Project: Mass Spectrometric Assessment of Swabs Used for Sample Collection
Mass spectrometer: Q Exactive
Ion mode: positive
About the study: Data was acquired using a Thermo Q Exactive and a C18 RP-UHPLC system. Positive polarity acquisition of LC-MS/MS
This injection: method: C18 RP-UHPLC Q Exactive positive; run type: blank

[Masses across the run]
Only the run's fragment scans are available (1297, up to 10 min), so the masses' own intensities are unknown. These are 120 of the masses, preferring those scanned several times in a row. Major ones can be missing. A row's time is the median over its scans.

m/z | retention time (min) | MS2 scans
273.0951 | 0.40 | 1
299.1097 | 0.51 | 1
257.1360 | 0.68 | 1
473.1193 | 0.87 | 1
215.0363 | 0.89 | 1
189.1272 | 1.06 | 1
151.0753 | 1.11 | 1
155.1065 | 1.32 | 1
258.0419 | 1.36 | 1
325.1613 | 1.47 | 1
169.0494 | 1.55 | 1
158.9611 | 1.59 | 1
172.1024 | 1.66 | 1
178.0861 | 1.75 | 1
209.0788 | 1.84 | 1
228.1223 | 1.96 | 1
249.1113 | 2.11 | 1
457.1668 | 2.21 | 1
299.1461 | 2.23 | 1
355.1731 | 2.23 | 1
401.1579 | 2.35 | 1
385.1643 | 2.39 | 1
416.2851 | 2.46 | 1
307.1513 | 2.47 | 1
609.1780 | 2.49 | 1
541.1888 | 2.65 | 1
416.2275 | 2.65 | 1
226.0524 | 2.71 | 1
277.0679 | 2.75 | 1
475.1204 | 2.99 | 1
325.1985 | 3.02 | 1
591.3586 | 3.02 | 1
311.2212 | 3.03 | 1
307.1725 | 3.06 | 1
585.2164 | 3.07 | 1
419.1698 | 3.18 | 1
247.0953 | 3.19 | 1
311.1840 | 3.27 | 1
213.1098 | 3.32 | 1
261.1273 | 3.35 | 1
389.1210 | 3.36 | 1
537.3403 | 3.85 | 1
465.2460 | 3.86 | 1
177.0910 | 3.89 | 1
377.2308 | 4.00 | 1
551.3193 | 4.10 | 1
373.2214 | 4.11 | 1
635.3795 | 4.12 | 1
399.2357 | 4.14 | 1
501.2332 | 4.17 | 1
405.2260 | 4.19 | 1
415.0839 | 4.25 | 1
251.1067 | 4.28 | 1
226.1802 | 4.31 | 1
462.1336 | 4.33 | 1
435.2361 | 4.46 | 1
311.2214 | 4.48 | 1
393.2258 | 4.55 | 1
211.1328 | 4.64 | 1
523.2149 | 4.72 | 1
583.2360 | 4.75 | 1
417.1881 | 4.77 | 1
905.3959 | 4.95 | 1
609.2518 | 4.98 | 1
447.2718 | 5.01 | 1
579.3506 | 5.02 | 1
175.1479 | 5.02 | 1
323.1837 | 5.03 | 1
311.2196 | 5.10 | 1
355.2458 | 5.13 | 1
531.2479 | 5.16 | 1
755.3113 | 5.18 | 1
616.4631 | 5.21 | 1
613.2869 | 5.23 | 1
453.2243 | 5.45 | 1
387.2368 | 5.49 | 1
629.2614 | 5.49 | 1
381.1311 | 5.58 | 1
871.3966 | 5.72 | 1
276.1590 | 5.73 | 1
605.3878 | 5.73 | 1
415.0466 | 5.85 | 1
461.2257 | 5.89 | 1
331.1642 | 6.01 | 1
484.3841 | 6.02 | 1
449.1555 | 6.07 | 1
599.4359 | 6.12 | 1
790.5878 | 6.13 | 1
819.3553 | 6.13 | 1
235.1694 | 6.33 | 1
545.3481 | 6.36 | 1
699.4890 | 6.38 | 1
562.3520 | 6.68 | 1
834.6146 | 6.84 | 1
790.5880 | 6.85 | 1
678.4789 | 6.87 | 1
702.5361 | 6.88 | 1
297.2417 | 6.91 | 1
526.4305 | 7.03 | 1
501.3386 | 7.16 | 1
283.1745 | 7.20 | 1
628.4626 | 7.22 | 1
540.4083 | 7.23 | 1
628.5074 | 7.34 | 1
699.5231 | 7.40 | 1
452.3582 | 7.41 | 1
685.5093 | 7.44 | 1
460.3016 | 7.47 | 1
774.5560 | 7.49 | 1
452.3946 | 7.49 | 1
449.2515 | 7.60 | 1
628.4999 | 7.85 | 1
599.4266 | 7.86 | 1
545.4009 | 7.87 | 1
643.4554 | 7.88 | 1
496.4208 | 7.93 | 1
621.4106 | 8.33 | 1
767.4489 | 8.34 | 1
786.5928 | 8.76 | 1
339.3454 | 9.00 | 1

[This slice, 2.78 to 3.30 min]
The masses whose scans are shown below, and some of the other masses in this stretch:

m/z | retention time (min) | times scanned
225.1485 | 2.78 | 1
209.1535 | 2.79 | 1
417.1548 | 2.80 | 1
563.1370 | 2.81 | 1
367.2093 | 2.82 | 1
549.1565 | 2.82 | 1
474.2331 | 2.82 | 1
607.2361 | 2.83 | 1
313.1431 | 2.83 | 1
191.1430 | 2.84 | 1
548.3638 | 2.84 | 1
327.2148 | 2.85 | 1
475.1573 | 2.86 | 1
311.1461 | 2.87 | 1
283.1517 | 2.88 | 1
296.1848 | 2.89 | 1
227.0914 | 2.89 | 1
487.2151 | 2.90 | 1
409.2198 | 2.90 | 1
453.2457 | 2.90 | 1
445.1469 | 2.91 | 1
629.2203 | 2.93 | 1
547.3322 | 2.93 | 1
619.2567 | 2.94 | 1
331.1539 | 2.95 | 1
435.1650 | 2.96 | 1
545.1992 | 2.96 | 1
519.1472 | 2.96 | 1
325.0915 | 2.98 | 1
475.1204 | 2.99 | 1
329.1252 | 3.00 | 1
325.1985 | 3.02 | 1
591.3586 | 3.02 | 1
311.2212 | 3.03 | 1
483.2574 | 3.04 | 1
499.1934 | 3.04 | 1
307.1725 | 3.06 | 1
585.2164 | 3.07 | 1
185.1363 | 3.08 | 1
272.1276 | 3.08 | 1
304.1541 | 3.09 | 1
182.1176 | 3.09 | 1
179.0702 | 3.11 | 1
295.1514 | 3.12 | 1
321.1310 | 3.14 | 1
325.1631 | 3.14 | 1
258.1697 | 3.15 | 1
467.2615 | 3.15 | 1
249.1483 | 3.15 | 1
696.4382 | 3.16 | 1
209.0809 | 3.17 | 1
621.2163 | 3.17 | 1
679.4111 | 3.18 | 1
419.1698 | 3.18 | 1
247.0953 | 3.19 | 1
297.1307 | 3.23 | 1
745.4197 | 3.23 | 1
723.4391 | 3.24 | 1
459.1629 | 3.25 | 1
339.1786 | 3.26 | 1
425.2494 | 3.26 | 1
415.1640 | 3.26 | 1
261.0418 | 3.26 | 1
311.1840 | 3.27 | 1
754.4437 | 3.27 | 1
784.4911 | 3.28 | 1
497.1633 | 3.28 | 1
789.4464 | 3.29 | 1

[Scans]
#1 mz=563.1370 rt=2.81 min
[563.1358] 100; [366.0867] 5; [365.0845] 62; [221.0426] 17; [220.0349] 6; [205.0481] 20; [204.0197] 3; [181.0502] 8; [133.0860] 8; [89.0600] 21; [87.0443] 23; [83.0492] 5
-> [M+Na]+ of C24H28O14; a weak lead is COc1cc(C(=O)OCC2OC(Oc3c(OC)cc(C(=O)O)cc3OC)C(O)C(O)C2O)cc(OC)c1O or something close to it.
Annotated peaks: 83.0492 = C5H7O+; 87.0443 = C4H7O2+; 89.0600 = C4H9O2+; 133.0860 = C6H13O3+; 181.0502 = C9H9O4+; 205.0481 = C9H10NaO4+; 221.0426 = C9H10NaO5+; 365.0845 = C15H18NaO9+ (C9H10O5 lost); 563.1358 = C24H28NaO14+ (precursor)

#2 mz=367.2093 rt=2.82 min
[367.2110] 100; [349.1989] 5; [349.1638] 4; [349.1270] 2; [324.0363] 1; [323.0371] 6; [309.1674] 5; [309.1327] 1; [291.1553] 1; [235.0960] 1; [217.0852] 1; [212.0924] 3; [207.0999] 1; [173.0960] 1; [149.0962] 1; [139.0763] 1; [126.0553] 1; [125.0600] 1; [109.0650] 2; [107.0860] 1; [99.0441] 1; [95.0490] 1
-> Ion formula probably C18H32NaO6+. A better scan would help confirm this.

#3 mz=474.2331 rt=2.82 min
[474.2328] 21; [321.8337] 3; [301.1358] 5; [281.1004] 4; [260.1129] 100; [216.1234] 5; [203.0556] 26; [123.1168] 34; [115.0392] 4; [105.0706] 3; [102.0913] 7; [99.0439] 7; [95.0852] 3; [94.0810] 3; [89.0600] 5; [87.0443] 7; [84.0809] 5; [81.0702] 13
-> Ion formula probably C22H36NO10+.
Annotated peaks: 81.0702 = C6H9+; 84.0809 = C5H10N+; 87.0443 = C4H7O2+; 89.0600 = C4H9O2+; 99.0439 = C5H7O2+; 102.0913 = C5H12NO+; 123.1168 = C9H15+; 203.0556 = C8H11O6+; 216.1234 = C10H18NO4+; 260.1129 = C11H18NO6+; 474.2328 = C22H36NO10+ (precursor)

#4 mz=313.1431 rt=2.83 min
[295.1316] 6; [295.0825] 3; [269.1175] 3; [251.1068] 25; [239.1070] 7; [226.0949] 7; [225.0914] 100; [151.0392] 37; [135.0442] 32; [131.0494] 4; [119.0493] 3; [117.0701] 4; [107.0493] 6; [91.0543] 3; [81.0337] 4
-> The ion is C19H21O4+.
Annotated peaks: 81.0337 = C5H5O+; 107.0493 = C7H7O+; 131.0494 = C9H7O+ (C10H14O3 lost); 135.0442 = C8H7O2+ (C11H14O2 lost); 151.0392 = C8H7O3+ (C11H14O lost); 225.0914 = C15H13O2+ (C4H8O2 lost); 239.1070 = C16H15O2+ (C3H6O2 lost); 251.1068 = C17H15O2+ (C2H6O2 lost)

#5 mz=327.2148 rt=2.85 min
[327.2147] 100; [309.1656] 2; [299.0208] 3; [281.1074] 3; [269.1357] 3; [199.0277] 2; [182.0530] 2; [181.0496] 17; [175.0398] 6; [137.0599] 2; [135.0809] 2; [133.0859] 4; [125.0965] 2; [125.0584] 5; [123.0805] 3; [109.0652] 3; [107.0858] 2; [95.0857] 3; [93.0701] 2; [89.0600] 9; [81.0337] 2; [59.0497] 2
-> Low-mass fragments fit 133.0859 C6H13O3+, 125.0965 C8H13O+, 123.0805 C8H11O+, 109.0652 C7H9O+, 107.0858 C8H11+, 95.0857 C7H11+, 93.0701 C7H9+, 89.0600 C4H9O2+, 81.0337 C5H5O+, 59.0497 C3H7O+.

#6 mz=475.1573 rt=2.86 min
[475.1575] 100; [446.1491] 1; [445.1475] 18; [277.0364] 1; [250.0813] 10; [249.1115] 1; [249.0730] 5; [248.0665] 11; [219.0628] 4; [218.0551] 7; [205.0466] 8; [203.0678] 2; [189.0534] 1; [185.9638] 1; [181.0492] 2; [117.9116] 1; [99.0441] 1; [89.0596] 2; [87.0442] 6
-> C22H28NaO10+; most likely C22H28O10 as [M+Na]+. No structure assigned.
Candidates for C22H28O10 [M+Na]+, with the chance of each: 0.11 COc1cc(C(O)C(CO)Oc2c(OC)cc(C(=O)CCO)cc2OC)cc(OC)c1O (in silico); 0.03 COc1cc(C(O)C(CO)Oc2c(OC)cc(C3OC3CO)cc2OC)cc(OC)c1O (in silico); 0.86 none of these
Annotated peaks: 87.0442 = C4H7O2+; 89.0596 = C4H9O2+; 99.0441 = C5H7O2+; 181.0492 = C9H9O4+; 189.0534 = C9H10NaO3+; 203.0678 = C10H12NaO3+; 205.0466 = C9H10NaO4+; 218.0551 = C10H11NaO4+•; 219.0628 = C10H12NaO4+; 248.0665 = C11H13NaO5+•; 249.0730 = C11H14NaO5+; 249.1115 = C14H17O4+; 250.0813 = C11H15NaO5+•; 445.1475 = C21H26NaO9+ (CH2O lost); 475.1575 = C22H28NaO10+ (precursor)

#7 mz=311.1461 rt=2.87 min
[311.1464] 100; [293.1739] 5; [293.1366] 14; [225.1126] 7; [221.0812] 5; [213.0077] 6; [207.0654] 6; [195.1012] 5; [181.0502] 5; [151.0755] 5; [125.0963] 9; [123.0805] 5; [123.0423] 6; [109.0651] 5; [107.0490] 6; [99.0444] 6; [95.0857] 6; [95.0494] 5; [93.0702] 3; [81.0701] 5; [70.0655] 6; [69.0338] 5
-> Neutral losses: H2O to 293.1366. Low-mass fragments fit 125.0963 C8H13O+, 123.0805 C8H11O+, 109.0651 C7H9O+, 99.0444 C5H7O2+, 95.0857 C7H11+, 95.0494 C6H7O+, 93.0702 C7H9+, 81.0701 C6H9+, 70.0655 C4H8N+, 69.0338 C4H5O+.

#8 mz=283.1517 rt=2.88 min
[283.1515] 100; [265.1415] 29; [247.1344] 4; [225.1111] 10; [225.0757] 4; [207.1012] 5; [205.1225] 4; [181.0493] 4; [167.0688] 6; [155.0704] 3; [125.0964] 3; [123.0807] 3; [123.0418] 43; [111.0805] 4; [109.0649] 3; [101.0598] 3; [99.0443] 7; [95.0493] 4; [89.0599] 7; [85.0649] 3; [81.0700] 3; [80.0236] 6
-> Neutral losses: H2O to 265.1415. Low-mass fragments fit 125.0964 C8H13O+, 111.0805 C7H11O+, 101.0598 C5H9O2+, 99.0443 C5H7O2+, 89.0599 C4H9O2+, 85.0649 C5H9O+, 81.0700 C6H9+. Tentative formulas, best first: C13H24NaO5+, score 0.37.

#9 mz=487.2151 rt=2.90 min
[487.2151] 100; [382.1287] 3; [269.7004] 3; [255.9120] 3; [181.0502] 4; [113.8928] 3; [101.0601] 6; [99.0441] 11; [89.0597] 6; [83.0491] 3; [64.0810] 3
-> C21H36NaO11+; most likely C21H36O11 as [M+Na]+. No structure assigned. A better scan would help confirm this.
Annotated peaks: 83.0491 = C5H7O+; 89.0597 = C4H9O2+; 99.0441 = C5H7O2+; 101.0601 = C5H9O2+; 181.0502 = C9H9O4+; 487.2151 = C21H36NaO11+ (precursor)

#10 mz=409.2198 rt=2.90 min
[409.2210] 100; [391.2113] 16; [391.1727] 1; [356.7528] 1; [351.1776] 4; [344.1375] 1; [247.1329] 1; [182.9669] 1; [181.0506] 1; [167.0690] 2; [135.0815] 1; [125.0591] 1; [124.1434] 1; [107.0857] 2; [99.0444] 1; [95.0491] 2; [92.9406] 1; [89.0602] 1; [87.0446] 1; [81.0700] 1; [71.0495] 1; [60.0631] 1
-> Ion formula probably C20H34NaO7+.
Annotated peaks: 71.0495 = C4H7O+; 81.0700 = C6H9+; 87.0446 = C4H7O2+; 89.0602 = C4H9O2+; 95.0491 = C6H7O+; 99.0444 = C5H7O2+; 107.0857 = C8H11+; 125.0591 = C7H9O2+; 135.0815 = C9H11O+; 181.0506 = C9H9O4+; 351.1776 = C17H28NaO6+ (C3H6O lost); 391.2113 = C20H32NaO6+ (H2O lost); 409.2210 = C20H34NaO7+ (precursor)

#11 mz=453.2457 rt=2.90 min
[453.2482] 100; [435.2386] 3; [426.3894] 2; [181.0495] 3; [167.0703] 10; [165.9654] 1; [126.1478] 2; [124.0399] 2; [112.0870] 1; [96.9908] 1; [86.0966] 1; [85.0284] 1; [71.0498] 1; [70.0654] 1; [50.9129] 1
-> Low-mass fragments fit 124.0399 C6H6NO2+, 112.0870 C5H10N3+, 86.0966 C5H12N+, 85.0284 C4H5O2+, 71.0498 C4H7O+, 70.0654 C4H8N+.

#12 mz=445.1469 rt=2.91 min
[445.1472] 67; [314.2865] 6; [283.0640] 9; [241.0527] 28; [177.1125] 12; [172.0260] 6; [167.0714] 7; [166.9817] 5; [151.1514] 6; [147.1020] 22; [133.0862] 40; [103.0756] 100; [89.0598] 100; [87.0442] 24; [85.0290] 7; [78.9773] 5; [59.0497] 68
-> C21H26NaO9+; most likely C21H26O9 as [M+Na]+. No structure assigned.
Annotated peaks: 59.0497 = C3H7O+; 85.0290 = C4H5O2+; 87.0442 = C4H7O2+; 89.0598 = C4H9O2+; 103.0756 = C5H11O2+; 133.0862 = C6H13O3+; 147.1020 = C7H15O3+; 167.0714 = C9H11O3+; 177.1125 = C8H17O4+; 445.1472 = C21H26NaO9+ (precursor)

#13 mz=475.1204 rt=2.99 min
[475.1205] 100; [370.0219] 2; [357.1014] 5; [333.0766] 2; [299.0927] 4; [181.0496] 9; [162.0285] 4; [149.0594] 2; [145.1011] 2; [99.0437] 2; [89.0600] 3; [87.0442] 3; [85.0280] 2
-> Ion formula probably C21H24NaO11+.
Candidates for C21H24O11 [M+Na]+, with the chance of each: 0.12 Catechin 3-O-glucose, OCC1OC(OC2Cc3c(O)cc(O)cc3OC2c2ccc(O)c(O)c2)C(O)C(O)C1O; 0.04 Catechin-4-ol 3-O-rhamnopyranoside, CC1OC(OC2C(O)c3c(O)cc(O)cc3OC2c2ccc(O)c(O)c2)C(O)C(O)C1O; 0.84 none of these
Annotated peaks: 85.0280 = C4H5O2+; 87.0442 = C4H7O2+; 89.0600 = C4H9O2+; 99.0437 = C5H7O2+; 145.1011 = C11H13+; 149.0594 = C9H9O2+; 162.0285 = C7H7NaO3+•; 181.0496 = C9H9O4+; 299.0927 = C17H15O5+ (C4H9NaO6 lost); 333.0766 = C20H13O5+; 475.1205 = C21H24NaO11+ (precursor)

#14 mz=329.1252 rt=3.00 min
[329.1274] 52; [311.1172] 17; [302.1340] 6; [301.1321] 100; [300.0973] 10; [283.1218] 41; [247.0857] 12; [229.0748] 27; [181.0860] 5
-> Likely metal adduct ion.

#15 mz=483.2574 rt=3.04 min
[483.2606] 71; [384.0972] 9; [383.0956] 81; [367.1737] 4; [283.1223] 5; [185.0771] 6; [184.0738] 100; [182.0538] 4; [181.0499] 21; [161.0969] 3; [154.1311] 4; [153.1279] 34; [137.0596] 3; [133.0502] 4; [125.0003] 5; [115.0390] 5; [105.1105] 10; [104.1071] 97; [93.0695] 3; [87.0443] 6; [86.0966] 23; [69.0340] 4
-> Low-mass fragments fit 153.1279 C10H17O+, 104.1071 C5H14NO+, 87.0443 C4H7O2+, 86.0966 C5H12N+.

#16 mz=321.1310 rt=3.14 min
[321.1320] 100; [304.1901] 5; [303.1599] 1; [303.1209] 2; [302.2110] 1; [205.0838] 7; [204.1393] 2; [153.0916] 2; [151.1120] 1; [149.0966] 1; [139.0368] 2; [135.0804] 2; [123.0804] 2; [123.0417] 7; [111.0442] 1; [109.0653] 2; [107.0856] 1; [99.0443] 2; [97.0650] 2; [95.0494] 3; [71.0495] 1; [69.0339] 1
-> C15H22NaO6+; most likely C15H22O6 as [M+Na]+. No structure assigned.
Annotated peaks: 69.0339 = C4H5O+; 71.0495 = C4H7O+; 95.0494 = C6H7O+; 97.0650 = C6H9O+; 99.0443 = C5H7O2+; 107.0856 = C8H11+; 109.0653 = C7H9O+; 111.0442 = C6H7O2+; 123.0417 = C5H8NaO2+ (C10H14O4 lost); 123.0804 = C8H11O+ (C7H11NaO5 lost); 135.0804 = C9H11O+ (C6H11NaO5 lost); 139.0368 = C5H8NaO3+ (C10H14O3 lost); 149.0966 = C10H13O+ (C5H9NaO5 lost); 151.1120 = C10H15O+ (C5H7NaO5 lost); 153.0916 = C9H13O2+ (C6H9NaO4 lost); 205.0838 = C10H14NaO3+ (C5H8O3 lost); 303.1209 = C15H20NaO5+ (H2O lost); 321.1320 = C15H22NaO6+ (precursor)

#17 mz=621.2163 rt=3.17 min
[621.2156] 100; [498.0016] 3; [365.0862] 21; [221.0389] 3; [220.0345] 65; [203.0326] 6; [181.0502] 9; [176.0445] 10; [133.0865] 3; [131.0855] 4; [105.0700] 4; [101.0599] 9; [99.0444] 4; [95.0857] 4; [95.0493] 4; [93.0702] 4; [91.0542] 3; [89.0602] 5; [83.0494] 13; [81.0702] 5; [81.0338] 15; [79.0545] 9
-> C28H38NaO14+; most likely C28H38O14 as [M+Na]+. No structure assigned.
Candidates for C28H38O14 [M+Na]+, with the chance of each: 0.06 COc1cc(C(=O)OCC2OC(OC(C=CC3(O)C4(C)COC3(C)CC(=O)C4)CO)C(O)C(O)C2O)cc(OC)c1O (in silico); 0.06 COc1cc(CCCO)ccc1OC(CO)COC1OC(COC(=O)c2cc(OC)c(O)c(OC)c2)C(O)C(O)C1O (in silico); 0.88 none of these
Annotated peaks: 79.0545 = C6H7+; 81.0338 = C5H5O+; 81.0702 = C6H9+; 83.0494 = C5H7O+; 89.0602 = C4H9O2+; 91.0542 = C7H7+; 93.0702 = C7H9+; 95.0493 = C6H7O+; 95.0857 = C7H11+; 99.0444 = C5H7O2+; 101.0599 = C5H9O2+; 105.0700 = C8H9+; 131.0855 = C10H11+; 133.0865 = C6H13O3+; 176.0445 = C8H9NaO3+•; 181.0502 = C9H9O4+; 203.0326 = C9H8NaO4+; 220.0345 = C9H9NaO5+•; 621.2156 = C28H38NaO14+ (precursor)

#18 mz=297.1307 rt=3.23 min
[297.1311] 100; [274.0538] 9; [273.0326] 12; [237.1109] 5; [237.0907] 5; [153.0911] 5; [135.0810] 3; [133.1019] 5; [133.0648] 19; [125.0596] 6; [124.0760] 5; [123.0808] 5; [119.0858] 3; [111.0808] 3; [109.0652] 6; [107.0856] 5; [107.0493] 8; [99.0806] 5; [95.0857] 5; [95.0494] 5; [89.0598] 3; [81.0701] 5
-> The ion is C13H22NaO6+. Another ion of the same compound would help confirm this.
Annotated peaks: 81.0701 = C6H9+; 89.0598 = C4H9O2+; 95.0494 = C6H7O+; 95.0857 = C7H11+; 99.0806 = C6H11O+ (C7H11NaO5 lost); 107.0493 = C7H7O+; 107.0856 = C8H11+ (C5H11NaO6 lost); 109.0652 = C7H9O+ (C6H13NaO5 lost); 111.0808 = C7H11O+ (C6H11NaO5 lost); 119.0858 = C9H11+; 123.0808 = C8H11O+ (C5H11NaO5 lost); 125.0596 = C7H9O2+ (C6H13NaO4 lost); 133.0648 = C9H9O+; 133.1019 = C10H13+; 135.0810 = C9H11O+; 153.0911 = C9H13O2+ (C4H9NaO4 lost); 237.1109 = C11H18NaO4+ (C2H4O2 lost); 297.1311 = C13H22NaO6+ (precursor)

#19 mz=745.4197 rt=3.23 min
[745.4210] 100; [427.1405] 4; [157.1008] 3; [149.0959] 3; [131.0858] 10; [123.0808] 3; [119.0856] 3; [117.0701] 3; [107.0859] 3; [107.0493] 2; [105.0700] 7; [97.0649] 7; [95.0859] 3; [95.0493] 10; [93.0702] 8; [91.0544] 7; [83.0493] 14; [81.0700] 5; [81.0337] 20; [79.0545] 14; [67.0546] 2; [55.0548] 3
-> [M+Na]+ of C32H66O17, probably HO-PEG16-OH, OCCOCCOCCOCCOCCOCCOCCOCCOCCOCCOCCOCCOCCOCCOCCOCCO. Another ion of the same compound would help confirm this.
Annotated peaks: 55.0548 = C4H7+; 67.0546 = C5H7+; 79.0545 = C6H7+; 81.0337 = C5H5O+; 81.0700 = C6H9+; 83.0493 = C5H7O+; 91.0544 = C7H7+; 93.0702 = C7H9+; 95.0493 = C6H7O+; 95.0859 = C7H11+; 97.0649 = C6H9O+; 105.0700 = C8H9+; 107.0493 = C7H7O+; 107.0859 = C8H11+; 117.0701 = C9H9+; 119.0856 = C9H11+; 123.0808 = C8H11O+; 131.0858 = C10H11+; 149.0959 = C10H13O+; 157.1008 = C12H13+; 745.4210 = C32H66NaO17+ (precursor)

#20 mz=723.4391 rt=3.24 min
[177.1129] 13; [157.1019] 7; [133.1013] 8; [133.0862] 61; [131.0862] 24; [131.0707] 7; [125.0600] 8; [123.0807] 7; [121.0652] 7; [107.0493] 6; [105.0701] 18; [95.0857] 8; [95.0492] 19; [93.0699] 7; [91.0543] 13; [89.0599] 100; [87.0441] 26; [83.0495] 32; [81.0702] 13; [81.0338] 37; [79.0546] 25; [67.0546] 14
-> Elutes with scan 19, and together they fit one molecule, C32H66O17, as [M+Na]+ there and [M+H]+ here. The ion is then C32H67O17+.
Annotated peaks: 67.0546 = C5H7+; 79.0546 = C6H7+; 81.0338 = C5H5O+; 81.0702 = C6H9+; 83.0495 = C5H7O+; 87.0441 = C4H7O2+; 89.0599 = C4H9O2+; 91.0543 = C7H7+; 93.0699 = C7H9+; 95.0492 = C6H7O+; 95.0857 = C7H11+; 105.0701 = C8H9+; 107.0493 = C7H7O+; 121.0652 = C8H9O+; 123.0807 = C8H11O+; 125.0600 = C7H9O2+; 131.0707 = C6H11O3+; 131.0862 = C10H11+; 133.0862 = C6H13O3+; 133.1013 = C10H13+; 157.1019 = C12H13+; 177.1129 = C8H17O4+

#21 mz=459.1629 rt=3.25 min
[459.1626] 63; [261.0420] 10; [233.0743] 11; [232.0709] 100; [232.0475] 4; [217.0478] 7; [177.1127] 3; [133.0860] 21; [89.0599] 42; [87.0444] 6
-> [M+Na]+ of C22H28O9; best candidate, uncertain: COc1cc(C(O)C(CO)Oc2c(OC)cc(C=CCO)cc2OC)cc(OC)c1O.
Candidates for C22H28O9 [M+Na]+, with the chance of each: 0.51 COc1cc(C(O)C(CO)Oc2c(OC)cc(C=CCO)cc2OC)cc(OC)c1O; 0.49 none of these
Annotated peaks: 87.0444 = C4H7O2+; 89.0599 = C4H9O2+; 133.0860 = C6H13O3+; 217.0478 = C10H10NaO4+; 232.0709 = C11H13NaO4+•; 459.1626 = C22H28NaO9+ (precursor)

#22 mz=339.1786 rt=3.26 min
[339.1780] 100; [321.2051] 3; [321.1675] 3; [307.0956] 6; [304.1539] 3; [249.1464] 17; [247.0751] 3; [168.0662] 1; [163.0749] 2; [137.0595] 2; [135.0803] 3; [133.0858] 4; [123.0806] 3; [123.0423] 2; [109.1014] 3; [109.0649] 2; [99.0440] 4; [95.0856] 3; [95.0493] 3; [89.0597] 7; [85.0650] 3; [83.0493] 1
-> Neutral losses: H2O to 321.1675. Low-mass fragments fit 123.0806 C8H11O+, 109.1014 C8H13+, 109.0649 C7H9O+, 99.0440 C5H7O2+, 95.0856 C7H11+, 95.0493 C6H7O+, 89.0597 C4H9O2+, 85.0650 C5H9O+, 83.0493 C5H7O+.

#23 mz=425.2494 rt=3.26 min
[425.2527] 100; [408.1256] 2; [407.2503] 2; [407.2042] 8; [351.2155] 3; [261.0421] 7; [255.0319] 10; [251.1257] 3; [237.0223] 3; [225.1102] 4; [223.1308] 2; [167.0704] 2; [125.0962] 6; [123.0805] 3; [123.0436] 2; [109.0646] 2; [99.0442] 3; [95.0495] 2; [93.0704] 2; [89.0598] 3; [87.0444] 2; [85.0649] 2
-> Low-mass fragments fit 125.0962 C8H13O+, 123.0805 C8H11O+, 99.0442 C5H7O2+, 95.0495 C6H7O+, 93.0704 C7H9+, 89.0598 C4H9O2+, 87.0444 C4H7O2+, 85.0649 C5H9O+.

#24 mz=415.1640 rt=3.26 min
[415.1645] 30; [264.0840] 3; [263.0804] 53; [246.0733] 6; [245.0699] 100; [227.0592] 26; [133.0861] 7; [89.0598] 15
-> Tentative formulas, best first: C16H33O8P2+, score 0.51; C17H27N4O6S+, score 0.17. The first would be C16H32O8P2 as [M+H]+. Assuming C16H33O8P2+: fragment formulas: 263.0804 C7H21O6P2+, 245.0699 C7H19O5P2+, 227.0592 C7H17O4P2+, 133.0861 C6H13O3+, 89.0598 C4H9O2+.

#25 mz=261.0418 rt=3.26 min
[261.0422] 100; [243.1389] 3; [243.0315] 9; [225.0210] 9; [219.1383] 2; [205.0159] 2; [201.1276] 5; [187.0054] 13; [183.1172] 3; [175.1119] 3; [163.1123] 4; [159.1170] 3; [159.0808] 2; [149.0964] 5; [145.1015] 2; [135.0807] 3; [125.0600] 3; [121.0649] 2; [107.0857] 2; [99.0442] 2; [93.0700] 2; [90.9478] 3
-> Probably not a sample metabolite as such: iron adduct ion, FeC9H17O5+.

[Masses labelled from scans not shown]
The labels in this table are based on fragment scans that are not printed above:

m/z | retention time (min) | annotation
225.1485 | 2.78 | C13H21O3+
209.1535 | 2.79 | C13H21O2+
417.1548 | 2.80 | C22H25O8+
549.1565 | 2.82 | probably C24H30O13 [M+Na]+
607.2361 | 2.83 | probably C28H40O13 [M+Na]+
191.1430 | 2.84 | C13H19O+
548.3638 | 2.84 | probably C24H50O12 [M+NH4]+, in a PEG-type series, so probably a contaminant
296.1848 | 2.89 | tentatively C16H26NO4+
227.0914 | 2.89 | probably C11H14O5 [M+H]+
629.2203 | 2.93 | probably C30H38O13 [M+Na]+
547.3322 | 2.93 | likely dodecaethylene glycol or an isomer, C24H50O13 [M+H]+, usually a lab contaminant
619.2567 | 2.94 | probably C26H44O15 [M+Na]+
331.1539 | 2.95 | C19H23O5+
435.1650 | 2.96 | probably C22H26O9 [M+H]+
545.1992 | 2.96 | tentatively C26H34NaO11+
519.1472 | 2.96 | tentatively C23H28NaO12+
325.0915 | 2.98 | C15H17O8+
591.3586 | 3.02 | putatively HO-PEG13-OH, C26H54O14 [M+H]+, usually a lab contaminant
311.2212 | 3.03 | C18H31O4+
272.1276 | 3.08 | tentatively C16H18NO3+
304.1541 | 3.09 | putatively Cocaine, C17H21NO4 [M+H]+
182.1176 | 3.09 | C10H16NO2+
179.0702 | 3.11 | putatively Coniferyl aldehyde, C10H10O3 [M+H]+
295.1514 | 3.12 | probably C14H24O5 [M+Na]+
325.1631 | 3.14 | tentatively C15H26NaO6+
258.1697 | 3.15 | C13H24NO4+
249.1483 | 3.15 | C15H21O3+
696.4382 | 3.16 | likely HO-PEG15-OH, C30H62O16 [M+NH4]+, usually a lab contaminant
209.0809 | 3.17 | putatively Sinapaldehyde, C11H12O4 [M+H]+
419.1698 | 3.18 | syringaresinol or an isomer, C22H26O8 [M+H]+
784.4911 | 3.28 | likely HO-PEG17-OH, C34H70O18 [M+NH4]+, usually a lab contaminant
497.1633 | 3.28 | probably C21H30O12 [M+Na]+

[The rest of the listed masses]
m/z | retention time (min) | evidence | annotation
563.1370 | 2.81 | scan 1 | tentatively COc1cc(C(=O)OCC2OC(Oc3c(OC)cc(C(=O)O)cc3OC)C(O)C(O)C2O)cc(OC)c1O or an isomer, C24H28O14 [M+Na]+
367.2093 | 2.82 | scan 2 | tentatively C18H32NaO6+
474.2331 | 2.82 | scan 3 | tentatively C22H36NO10+
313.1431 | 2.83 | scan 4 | C19H21O4+
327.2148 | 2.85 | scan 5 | unlabelled
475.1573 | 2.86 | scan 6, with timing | probably [2M+Na]+ of the molecule that gives 227.0914 (C11H14O5)
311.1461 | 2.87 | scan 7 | unlabelled
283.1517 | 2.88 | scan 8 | unlabelled
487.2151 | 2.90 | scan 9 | probably C21H36O11 [M+Na]+
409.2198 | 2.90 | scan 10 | tentatively C20H34NaO7+
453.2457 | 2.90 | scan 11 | unlabelled
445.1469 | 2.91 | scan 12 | probably C21H26O9 [M+Na]+
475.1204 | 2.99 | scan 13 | tentatively C21H24NaO11+
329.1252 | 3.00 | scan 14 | probably a metal adduct ion
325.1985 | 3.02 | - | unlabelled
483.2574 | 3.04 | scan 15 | unlabelled
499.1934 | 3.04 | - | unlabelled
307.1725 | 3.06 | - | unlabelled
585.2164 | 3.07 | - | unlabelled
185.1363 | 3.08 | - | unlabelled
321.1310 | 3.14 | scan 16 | probably C15H22O6 [M+Na]+
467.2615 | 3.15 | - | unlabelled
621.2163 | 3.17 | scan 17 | probably C28H38O14 [M+Na]+
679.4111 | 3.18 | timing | probably [M+H]+ of the molecule that gives 696.4382 (likely HO-PEG15-OH), usually a lab contaminant
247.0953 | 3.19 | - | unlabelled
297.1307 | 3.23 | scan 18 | probably C13H22NaO6+
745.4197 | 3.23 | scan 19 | likely HO-PEG16-OH, C32H66O17 [M+Na]+, usually a lab contaminant
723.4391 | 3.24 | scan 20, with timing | probably [M+H]+ of the molecule that gives 745.4197 (likely HO-PEG16-OH), usually a lab contaminant
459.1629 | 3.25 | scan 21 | tentatively COc1cc(C(O)C(CO)Oc2c(OC)cc(C=CCO)cc2OC)cc(OC)c1O, C22H28O9 [M+Na]+
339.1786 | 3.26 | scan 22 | unlabelled
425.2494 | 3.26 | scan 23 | unlabelled
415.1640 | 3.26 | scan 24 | unlabelled
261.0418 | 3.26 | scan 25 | probably an iron adduct ion
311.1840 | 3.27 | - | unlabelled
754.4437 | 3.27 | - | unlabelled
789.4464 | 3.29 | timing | probably [M+Na]+ of the molecule that gives 784.4911 (likely HO-PEG17-OH), usually a lab contaminant

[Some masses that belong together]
- At 2.89 min, 2 masses probably come from one molecule, C11H14O5: 227.0914 [M+H]+ and 475.1573 [2M+Na]+.
- At 3.16 min, 2 masses probably come from one molecule, likely HO-PEG15-OH (C30H62O16), usually a lab contaminant: 696.4382 [M+NH4]+ and 679.4111 [M+H]+.
- At 3.23 min, 2 masses probably come from one molecule, likely HO-PEG16-OH (C32H66O17), usually a lab contaminant: 745.4197 [M+Na]+ and 723.4391 [M+H]+.
- At 3.28 min, 2 masses probably come from one molecule, likely HO-PEG17-OH (C34H70O18), usually a lab contaminant: 784.4911 [M+NH4]+ and 789.4464 [M+Na]+.